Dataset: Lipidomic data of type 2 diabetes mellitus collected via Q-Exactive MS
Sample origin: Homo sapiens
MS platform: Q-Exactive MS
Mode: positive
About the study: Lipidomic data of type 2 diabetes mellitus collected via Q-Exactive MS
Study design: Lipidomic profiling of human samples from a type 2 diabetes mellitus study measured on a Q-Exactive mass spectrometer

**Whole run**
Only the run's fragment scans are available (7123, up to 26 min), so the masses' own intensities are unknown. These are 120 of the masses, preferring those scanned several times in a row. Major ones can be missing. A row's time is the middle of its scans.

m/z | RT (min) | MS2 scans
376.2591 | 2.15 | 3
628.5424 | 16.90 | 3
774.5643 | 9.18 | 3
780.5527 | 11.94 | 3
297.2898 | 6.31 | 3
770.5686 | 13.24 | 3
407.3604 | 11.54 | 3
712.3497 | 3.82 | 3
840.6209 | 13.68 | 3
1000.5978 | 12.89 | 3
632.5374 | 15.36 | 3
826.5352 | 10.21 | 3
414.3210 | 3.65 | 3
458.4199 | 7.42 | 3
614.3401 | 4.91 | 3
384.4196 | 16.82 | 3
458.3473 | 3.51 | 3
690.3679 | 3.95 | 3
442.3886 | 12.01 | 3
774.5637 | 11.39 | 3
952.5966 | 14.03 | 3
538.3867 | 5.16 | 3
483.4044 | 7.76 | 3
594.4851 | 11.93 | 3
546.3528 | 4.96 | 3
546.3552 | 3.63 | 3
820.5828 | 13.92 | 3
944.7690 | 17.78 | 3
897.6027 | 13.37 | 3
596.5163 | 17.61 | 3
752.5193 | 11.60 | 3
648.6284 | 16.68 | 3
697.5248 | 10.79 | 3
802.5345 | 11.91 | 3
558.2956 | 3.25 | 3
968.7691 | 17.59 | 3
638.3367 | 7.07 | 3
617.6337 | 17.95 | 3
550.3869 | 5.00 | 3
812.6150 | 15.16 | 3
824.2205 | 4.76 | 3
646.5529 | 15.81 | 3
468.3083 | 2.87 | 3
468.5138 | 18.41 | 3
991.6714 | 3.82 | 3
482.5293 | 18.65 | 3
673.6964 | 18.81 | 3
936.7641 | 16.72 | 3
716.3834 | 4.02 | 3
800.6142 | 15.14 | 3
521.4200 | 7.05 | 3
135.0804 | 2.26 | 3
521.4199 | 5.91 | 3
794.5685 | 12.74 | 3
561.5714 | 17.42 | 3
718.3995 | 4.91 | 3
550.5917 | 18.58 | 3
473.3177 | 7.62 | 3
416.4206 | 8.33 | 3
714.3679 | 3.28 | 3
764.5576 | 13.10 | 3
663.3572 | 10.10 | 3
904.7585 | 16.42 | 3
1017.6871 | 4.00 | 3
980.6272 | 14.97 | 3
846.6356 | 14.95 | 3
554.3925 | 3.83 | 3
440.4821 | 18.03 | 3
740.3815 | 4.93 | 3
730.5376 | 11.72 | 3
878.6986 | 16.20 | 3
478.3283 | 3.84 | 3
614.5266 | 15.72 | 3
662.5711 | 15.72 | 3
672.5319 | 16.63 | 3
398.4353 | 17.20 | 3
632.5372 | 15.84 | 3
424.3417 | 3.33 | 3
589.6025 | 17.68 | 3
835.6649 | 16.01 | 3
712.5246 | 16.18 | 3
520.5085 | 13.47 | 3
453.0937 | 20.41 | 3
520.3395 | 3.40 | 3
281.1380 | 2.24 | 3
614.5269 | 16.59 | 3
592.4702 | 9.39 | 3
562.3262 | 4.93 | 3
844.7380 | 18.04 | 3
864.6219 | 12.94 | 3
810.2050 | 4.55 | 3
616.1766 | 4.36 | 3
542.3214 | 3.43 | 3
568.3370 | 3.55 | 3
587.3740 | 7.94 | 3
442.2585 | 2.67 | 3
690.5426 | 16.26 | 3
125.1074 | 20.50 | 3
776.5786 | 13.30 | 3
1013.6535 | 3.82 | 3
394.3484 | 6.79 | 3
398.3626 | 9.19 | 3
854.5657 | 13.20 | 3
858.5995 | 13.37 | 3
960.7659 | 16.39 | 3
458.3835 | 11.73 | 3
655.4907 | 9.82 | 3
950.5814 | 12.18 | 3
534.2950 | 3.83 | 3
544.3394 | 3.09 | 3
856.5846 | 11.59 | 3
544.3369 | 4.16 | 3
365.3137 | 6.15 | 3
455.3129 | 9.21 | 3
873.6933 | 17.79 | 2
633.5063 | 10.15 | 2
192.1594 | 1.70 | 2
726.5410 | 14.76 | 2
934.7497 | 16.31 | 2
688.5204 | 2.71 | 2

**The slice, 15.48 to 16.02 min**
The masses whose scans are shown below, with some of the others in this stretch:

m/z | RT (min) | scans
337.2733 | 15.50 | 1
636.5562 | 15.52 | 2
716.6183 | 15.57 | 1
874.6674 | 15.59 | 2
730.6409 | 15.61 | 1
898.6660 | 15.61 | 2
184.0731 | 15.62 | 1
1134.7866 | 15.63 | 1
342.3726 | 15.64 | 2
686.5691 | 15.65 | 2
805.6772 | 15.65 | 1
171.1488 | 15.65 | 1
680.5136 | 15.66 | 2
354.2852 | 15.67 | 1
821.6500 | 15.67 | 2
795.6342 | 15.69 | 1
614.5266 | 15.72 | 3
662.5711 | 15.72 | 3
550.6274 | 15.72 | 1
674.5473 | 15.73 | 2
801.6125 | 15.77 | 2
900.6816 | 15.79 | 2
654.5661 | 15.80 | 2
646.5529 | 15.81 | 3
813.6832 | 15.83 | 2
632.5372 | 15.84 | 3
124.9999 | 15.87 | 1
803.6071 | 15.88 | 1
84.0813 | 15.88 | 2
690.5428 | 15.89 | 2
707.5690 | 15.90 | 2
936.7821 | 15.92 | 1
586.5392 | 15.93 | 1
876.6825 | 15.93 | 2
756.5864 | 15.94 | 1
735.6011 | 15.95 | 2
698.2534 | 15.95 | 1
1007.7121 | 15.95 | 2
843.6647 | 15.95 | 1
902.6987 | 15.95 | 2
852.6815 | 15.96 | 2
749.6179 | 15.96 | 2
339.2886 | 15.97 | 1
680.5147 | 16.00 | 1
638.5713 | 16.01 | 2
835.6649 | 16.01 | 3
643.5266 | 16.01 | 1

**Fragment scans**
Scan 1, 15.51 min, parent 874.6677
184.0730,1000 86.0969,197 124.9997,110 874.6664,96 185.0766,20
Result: [M+H]+ of PC O-44:7, C52H92NO7P (rule-based lipid annotation). Only the total of carbons and double bonds is known.
Peak assignments:
- m/z 86.0969 C5H12N+
- m/z 124.9997 C2H6O4P+
- m/z 184.0730 C5H15NO4P+
- m/z 874.6664 C52H93NO7P+ (precursor)

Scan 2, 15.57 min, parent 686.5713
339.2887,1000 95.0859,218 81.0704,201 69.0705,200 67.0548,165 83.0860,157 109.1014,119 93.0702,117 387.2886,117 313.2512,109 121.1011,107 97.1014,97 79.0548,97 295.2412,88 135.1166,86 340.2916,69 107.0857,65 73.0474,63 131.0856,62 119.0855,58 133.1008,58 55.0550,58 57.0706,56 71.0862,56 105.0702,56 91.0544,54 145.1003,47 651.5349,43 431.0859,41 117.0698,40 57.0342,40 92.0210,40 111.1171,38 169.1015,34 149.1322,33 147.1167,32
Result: Lipid: DG 18:1_22:5 (C43H72O5, [M+NH4]+).
Peak assignments:
- m/z 55.0550 C4H7+
- m/z 57.0342 C3H5O+
- m/z 57.0706 C4H9+
- m/z 67.0548 C5H7+
- m/z 69.0705 C5H9+
- m/z 71.0862 C5H11+
- m/z 79.0548 C6H7+
- m/z 81.0704 C6H9+
- m/z 83.0860 C6H11+
- m/z 91.0544 C7H7+
- m/z 93.0702 C7H9+
- m/z 95.0859 C7H11+
- m/z 97.1014 C7H13+
- m/z 105.0702 C8H9+
- m/z 107.0857 C8H11+
- m/z 109.1014 C8H13+
- m/z 117.0698 C9H9+
- m/z 119.0855 C9H11+
- m/z 121.1011 C9H13+
- m/z 131.0856 C10H11+
- m/z 133.1008 C10H13+
- m/z 135.1166 C10H15+
- m/z 651.5349 C43H71O4+

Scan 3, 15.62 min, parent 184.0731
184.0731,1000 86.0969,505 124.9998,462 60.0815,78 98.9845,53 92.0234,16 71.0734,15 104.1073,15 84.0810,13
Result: Ion formula C5H15NO4P+; adduct and structure open. Estimated probability 1.00.
Peak assignments:
- m/z 60.0815 C3H10N+
- m/z 86.0969 C5H12N+
- m/z 98.9845 H4O4P+
- m/z 124.9998 C2H6O4P+
- m/z 184.0731 C5H15NO4P+ (precursor)

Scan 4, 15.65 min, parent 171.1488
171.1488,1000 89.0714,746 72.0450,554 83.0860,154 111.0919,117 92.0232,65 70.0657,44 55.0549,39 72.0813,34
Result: C9H19N2O+; most likely C9H18N2O as [M+H]+. No structure assigned. Estimated probability 0.92.
Peak assignments:
- m/z 55.0549 C4H7+
- m/z 70.0657 C4H8N+
- m/z 72.0450 C3H6NO+
- m/z 72.0813 C4H10N+
- m/z 83.0860 C6H11+
- m/z 89.0714 C3H9N2O+
- m/z 111.0919 C6H11N2+
- m/z 171.1488 C9H19N2O+ (precursor)
Chance of each structure for C9H18N2O [M+H]+:
- 0.28 3-Cyclohexyl-1,1-dimethylurea, CN(C)C(=O)NC1CCCCC1
- 0.72 not listed

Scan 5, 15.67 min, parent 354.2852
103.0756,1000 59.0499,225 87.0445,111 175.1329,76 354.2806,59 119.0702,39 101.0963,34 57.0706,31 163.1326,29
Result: C17H40NO6+; most likely C17H36O6 as [M+NH4]+. No structure assigned. Estimated probability 0.95.
Peak assignments:
- m/z 59.0499 C3H7O+
- m/z 87.0445 C4H7O2+
- m/z 103.0756 C5H11O2+
- m/z 175.1329 C9H19O3+
Chance of each structure for C17H36O6 [M+NH4]+:
- 0.42 CCCCOCCOCCOCOCCOCCOCCCC
- 0.58 not listed

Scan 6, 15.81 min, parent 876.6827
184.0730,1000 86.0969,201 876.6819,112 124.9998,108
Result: [M+H]+ of PC O-44:6, C52H94NO7P (rule-based lipid annotation).
Peak assignments:
- m/z 86.0969 C5H12N+
- m/z 124.9998 C2H6O4P+
- m/z 184.0730 C5H15NO4P+
- m/z 876.6819 C52H95NO7P+ (precursor)

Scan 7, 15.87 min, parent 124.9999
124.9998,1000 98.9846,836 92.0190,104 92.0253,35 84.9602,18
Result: Ion formula probably C2H6O4P+. Possibly formed in the source. Estimated probability 0.50.
Peak assignments:
- m/z 98.9846 H4O4P+
- m/z 124.9998 C2H6O4P+ (precursor)

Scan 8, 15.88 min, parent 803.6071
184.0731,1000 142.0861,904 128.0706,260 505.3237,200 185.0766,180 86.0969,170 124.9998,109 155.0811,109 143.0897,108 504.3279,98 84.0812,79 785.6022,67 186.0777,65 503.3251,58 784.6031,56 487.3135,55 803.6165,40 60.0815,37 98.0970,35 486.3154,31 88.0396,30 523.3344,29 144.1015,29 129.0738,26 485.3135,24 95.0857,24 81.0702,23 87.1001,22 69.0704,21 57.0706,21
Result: Small ions: 128.0706 C6H10NO2+, 86.0969 C5H12N+, 84.0812 C5H10N+. No formula scored well. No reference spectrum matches.

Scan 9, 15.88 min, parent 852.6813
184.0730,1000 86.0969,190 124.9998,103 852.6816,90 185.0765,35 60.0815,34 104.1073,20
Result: Level 3: PC O-42:4 | C50H94NO7P | [M+H]+.
Peak assignments:
- m/z 86.0969 C5H12N+
- m/z 124.9998 C2H6O4P+
- m/z 184.0730 C5H15NO4P+
- m/z 852.6816 C50H95NO7P+ (precursor)

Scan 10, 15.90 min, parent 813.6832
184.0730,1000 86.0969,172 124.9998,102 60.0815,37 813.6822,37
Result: [M+H]+ of SM 42:2;O2, C47H93N2O6P (rule-based lipid annotation).
Peak assignments:
- m/z 86.0969 C5H12N+
- m/z 124.9998 C2H6O4P+
- m/z 184.0730 C5H15NO4P+
- m/z 813.6822 C47H94N2O6P+ (precursor)

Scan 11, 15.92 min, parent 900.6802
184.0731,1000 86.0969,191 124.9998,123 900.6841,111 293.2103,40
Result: Ion formula C52H96NNaO7P+; adduct and structure open. Another ion of the same compound would help confirm this. Estimated probability 0.92.
Peak assignments:
- m/z 86.0969 C5H12N+
- m/z 293.2103 C16H30NaO3+
- m/z 900.6841 C52H96NNaO7P+ (precursor)

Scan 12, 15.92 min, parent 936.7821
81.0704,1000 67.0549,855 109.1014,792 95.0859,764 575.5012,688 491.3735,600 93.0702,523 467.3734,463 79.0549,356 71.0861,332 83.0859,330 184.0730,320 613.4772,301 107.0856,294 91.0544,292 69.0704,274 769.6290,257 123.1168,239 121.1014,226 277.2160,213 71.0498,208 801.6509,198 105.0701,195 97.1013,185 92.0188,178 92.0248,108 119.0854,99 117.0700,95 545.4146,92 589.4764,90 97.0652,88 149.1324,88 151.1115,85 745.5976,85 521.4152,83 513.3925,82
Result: Small ions: 149.1324 C11H17+, 123.1168 C9H15+, 121.1014 C9H13+, 119.0854 C9H11+, 117.0700 C9H9+, 109.1014 C8H13+, 107.0856 C8H11+, 105.0701 C8H9+, 97.1013 C7H13+, 97.0652 C6H9O+, 95.0859 C7H11+, 93.0702 C7H9+, 92.0248 C4H2N3+, 91.0544 C7H7+, 83.0859 C6H11+, 81.0704 C6H9+, 79.0549 C6H7+, 71.0861 C5H11+, 71.0498 C4H7O+, 69.0704 C5H9+, 67.0549 C5H7+. Often a marker: 91.0544 (benzyl or tropylium); isomers are possible. No formula scored well. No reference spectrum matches.

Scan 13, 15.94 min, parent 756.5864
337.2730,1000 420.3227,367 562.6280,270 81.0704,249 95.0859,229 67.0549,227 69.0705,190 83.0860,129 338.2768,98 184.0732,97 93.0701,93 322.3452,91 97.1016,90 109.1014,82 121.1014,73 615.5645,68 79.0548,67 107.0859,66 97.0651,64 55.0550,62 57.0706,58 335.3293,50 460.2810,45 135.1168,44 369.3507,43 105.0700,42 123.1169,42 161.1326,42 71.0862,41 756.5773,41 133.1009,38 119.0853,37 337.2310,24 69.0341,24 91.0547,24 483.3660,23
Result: Ion formula C43H83NO7P+; adduct and structure open.

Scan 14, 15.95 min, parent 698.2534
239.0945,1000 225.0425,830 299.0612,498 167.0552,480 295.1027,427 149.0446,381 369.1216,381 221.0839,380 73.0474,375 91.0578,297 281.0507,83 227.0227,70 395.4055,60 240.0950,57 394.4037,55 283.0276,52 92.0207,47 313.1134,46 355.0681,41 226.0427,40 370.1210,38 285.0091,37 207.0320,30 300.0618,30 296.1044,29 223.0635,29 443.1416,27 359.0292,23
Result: Reads as siloxane background ion. Estimated probability 0.95.

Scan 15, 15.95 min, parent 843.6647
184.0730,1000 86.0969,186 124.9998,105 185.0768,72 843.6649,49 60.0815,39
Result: Probably PC 40:2, C48H92NO8P, as [M+H]+. What was isolated is the M+1 isotope of that ion. Estimated probability 0.81.

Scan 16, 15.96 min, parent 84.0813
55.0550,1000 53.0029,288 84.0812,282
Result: Ion formula probably C5H10N+. Estimated probability 0.85.
Peak assignments:
- m/z 55.0550 C4H7+
- m/z 84.0812 C5H10N+ (precursor)

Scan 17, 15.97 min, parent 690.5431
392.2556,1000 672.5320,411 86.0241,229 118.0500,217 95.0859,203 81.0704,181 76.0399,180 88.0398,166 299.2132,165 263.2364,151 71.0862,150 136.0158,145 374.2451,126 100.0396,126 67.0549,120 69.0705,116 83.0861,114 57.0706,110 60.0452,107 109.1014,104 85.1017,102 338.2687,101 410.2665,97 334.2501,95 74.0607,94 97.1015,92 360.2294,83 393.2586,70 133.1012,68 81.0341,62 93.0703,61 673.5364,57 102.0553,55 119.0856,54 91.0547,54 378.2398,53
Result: C38H77NO7P+ fits the precursor's mass; [M+H]+ of C38H76NO7P. Structure not assigned.
Peak assignments:
- m/z 57.0706 C4H9+
- m/z 60.0452 C2H6NO+
- m/z 67.0549 C5H7+
- m/z 69.0705 C5H9+
- m/z 71.0862 C5H11+
- m/z 74.0607 C3H8NO+
- m/z 76.0399 C2H6NO2+
- m/z 81.0341 C5H5O+
- m/z 81.0704 C6H9+
- m/z 83.0861 C6H11+
- m/z 85.1017 C6H13+
- m/z 86.0241 C3H4NO2+
- m/z 88.0398 C3H6NO2+
- m/z 91.0547 C7H7+
- m/z 93.0703 C7H9+
- m/z 95.0859 C7H11+
- m/z 97.1015 C7H13+
- m/z 100.0396 C4H6NO2+
- m/z 102.0553 C4H8NO2+
- m/z 109.1014 C8H13+
- m/z 118.0500 C4H8NO3+
- m/z 119.0856 C9H11+
- m/z 133.1012 C10H13+
- m/z 136.0158 C3H7NO3P+
- m/z 338.2687 C20H36NO3+
- m/z 374.2451 C23H34O4+•
- m/z 392.2556 C19H39NO5P+
- m/z 410.2665 C19H41NO6P+
- m/z 672.5320 C38H75NO6P+

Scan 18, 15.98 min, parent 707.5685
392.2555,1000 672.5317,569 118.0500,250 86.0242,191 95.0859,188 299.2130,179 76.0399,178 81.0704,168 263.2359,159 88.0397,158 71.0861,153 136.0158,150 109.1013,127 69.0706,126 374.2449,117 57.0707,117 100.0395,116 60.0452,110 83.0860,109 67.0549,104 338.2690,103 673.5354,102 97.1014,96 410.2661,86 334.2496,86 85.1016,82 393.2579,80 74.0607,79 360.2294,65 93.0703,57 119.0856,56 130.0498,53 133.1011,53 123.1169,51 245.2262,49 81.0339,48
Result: Comes out with scan 17, and together they fit one molecule, C38H76NO7P, as [M+H]+ there and [M+NH4]+ here. From this scan alone: Small ions: 133.1011 C10H13+, 130.0498 C5H8NO3+, 123.1169 C9H15+, 119.0856 C9H11+, 118.0500 C4H8NO3+, 109.1013 C8H13+, 100.0395 C4H6NO2+, 97.1014 C7H13+, 95.0859 C7H11+, 93.0703 C7H9+, 88.0397 C3H6NO2+, 86.0242 C3H4NO2+, 85.1016 C6H13+, 83.0860 C6H11+, 81.0704 C6H9+, 76.0399 C2H6NO2+, 74.0607 C3H8NO+, 71.0861 C5H11+, 69.0706 C5H9+, 67.0549 C5H7+. Formula candidates: C40H75N4O6+, score 0.19. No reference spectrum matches.

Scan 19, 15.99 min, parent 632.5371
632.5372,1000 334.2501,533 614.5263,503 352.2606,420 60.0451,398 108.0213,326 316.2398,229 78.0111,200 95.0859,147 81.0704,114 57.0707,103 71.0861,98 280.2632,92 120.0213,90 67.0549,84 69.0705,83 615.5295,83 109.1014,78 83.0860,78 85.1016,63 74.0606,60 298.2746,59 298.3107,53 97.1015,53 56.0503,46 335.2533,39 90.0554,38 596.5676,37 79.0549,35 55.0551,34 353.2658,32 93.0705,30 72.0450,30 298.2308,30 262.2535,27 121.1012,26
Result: Small ions: 109.1014 C8H13+, 97.1015 C7H13+, 95.0859 C7H11+, 93.0705 C7H9+, 90.0554 C3H8NO2+, 85.1016 C6H13+, 83.0860 C6H11+, 81.0704 C6H9+, 79.0549 C6H7+, 74.0606 C3H8NO+, 72.0450 C3H6NO+, 71.0861 C5H11+, 69.0705 C5H9+, 67.0549 C5H7+. No formula scored well. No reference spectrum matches.

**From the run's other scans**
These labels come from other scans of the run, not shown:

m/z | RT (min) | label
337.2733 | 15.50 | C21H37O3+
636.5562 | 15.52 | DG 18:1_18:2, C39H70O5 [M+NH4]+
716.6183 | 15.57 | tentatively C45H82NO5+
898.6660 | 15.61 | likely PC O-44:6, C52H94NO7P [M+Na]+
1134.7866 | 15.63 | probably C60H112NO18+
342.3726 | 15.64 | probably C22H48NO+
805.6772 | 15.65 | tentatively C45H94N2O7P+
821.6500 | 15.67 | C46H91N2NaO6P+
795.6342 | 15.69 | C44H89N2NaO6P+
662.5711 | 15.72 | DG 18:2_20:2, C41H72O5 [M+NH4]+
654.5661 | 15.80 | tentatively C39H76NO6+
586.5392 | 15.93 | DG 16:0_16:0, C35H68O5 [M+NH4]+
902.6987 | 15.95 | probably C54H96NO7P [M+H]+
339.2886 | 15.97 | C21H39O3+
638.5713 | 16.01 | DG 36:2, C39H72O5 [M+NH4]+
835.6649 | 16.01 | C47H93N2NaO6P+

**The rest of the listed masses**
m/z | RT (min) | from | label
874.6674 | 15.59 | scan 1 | PC O-44:7, C52H92NO7P [M+H]+
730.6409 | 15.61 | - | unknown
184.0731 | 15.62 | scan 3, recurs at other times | C5H15NO4P+ (perhaps background, or a peak's tail)
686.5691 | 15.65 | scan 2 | DG 18:1_22:5, C43H72O5 [M+NH4]+
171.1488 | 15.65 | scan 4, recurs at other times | probably C9H18N2O [M+H]+ (perhaps background, or a peak's tail)
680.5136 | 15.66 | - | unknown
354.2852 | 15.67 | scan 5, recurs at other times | probably C17H36O6 [M+NH4]+ (perhaps background, or a peak's tail)
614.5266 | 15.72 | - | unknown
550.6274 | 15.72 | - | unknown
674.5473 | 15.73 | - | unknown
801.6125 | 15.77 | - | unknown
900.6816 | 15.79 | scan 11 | probably C52H96NNaO7P+
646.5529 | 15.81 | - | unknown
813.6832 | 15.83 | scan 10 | SM 42:2;O2, C47H93N2O6P [M+H]+
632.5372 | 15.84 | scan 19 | unknown
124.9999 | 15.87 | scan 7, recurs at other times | tentatively C2H6O4P+ (perhaps background, or a peak's tail)
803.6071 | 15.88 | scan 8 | unknown
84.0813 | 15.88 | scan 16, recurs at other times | tentatively C5H10N+ (perhaps background, or a peak's tail)
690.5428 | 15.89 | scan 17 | probably C38H76NO7P [M+H]+
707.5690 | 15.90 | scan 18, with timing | probably [M+NH4]+ of the molecule that gives 690.5428 (C38H76NO7P)
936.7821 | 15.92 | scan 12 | unknown
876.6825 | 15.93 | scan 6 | PC O-44:6, C52H94NO7P [M+H]+
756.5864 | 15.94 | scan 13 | probably C43H83NO7P+
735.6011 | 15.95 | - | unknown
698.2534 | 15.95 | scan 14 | probably a siloxane background ion
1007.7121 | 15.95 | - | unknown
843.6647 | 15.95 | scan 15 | perhaps an isotope peak of C48H93NO8P+
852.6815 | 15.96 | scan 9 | PC O-42:4, C50H94NO7P [M+H]+
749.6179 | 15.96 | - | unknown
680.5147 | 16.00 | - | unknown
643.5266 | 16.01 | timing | probably [M+Na]+ of the molecule that gives 638.5713 (DG 36:2)

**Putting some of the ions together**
- At 15.89 min, 2 masses probably come from one molecule, C38H76NO7P: 690.5428 [M+H]+ and 707.5690 [M+NH4]+.
- At 16.01 min, 2 masses probably come from one molecule, DG 36:2 (C39H72O5): 638.5713 [M+NH4]+ and 643.5266 [M+Na]+.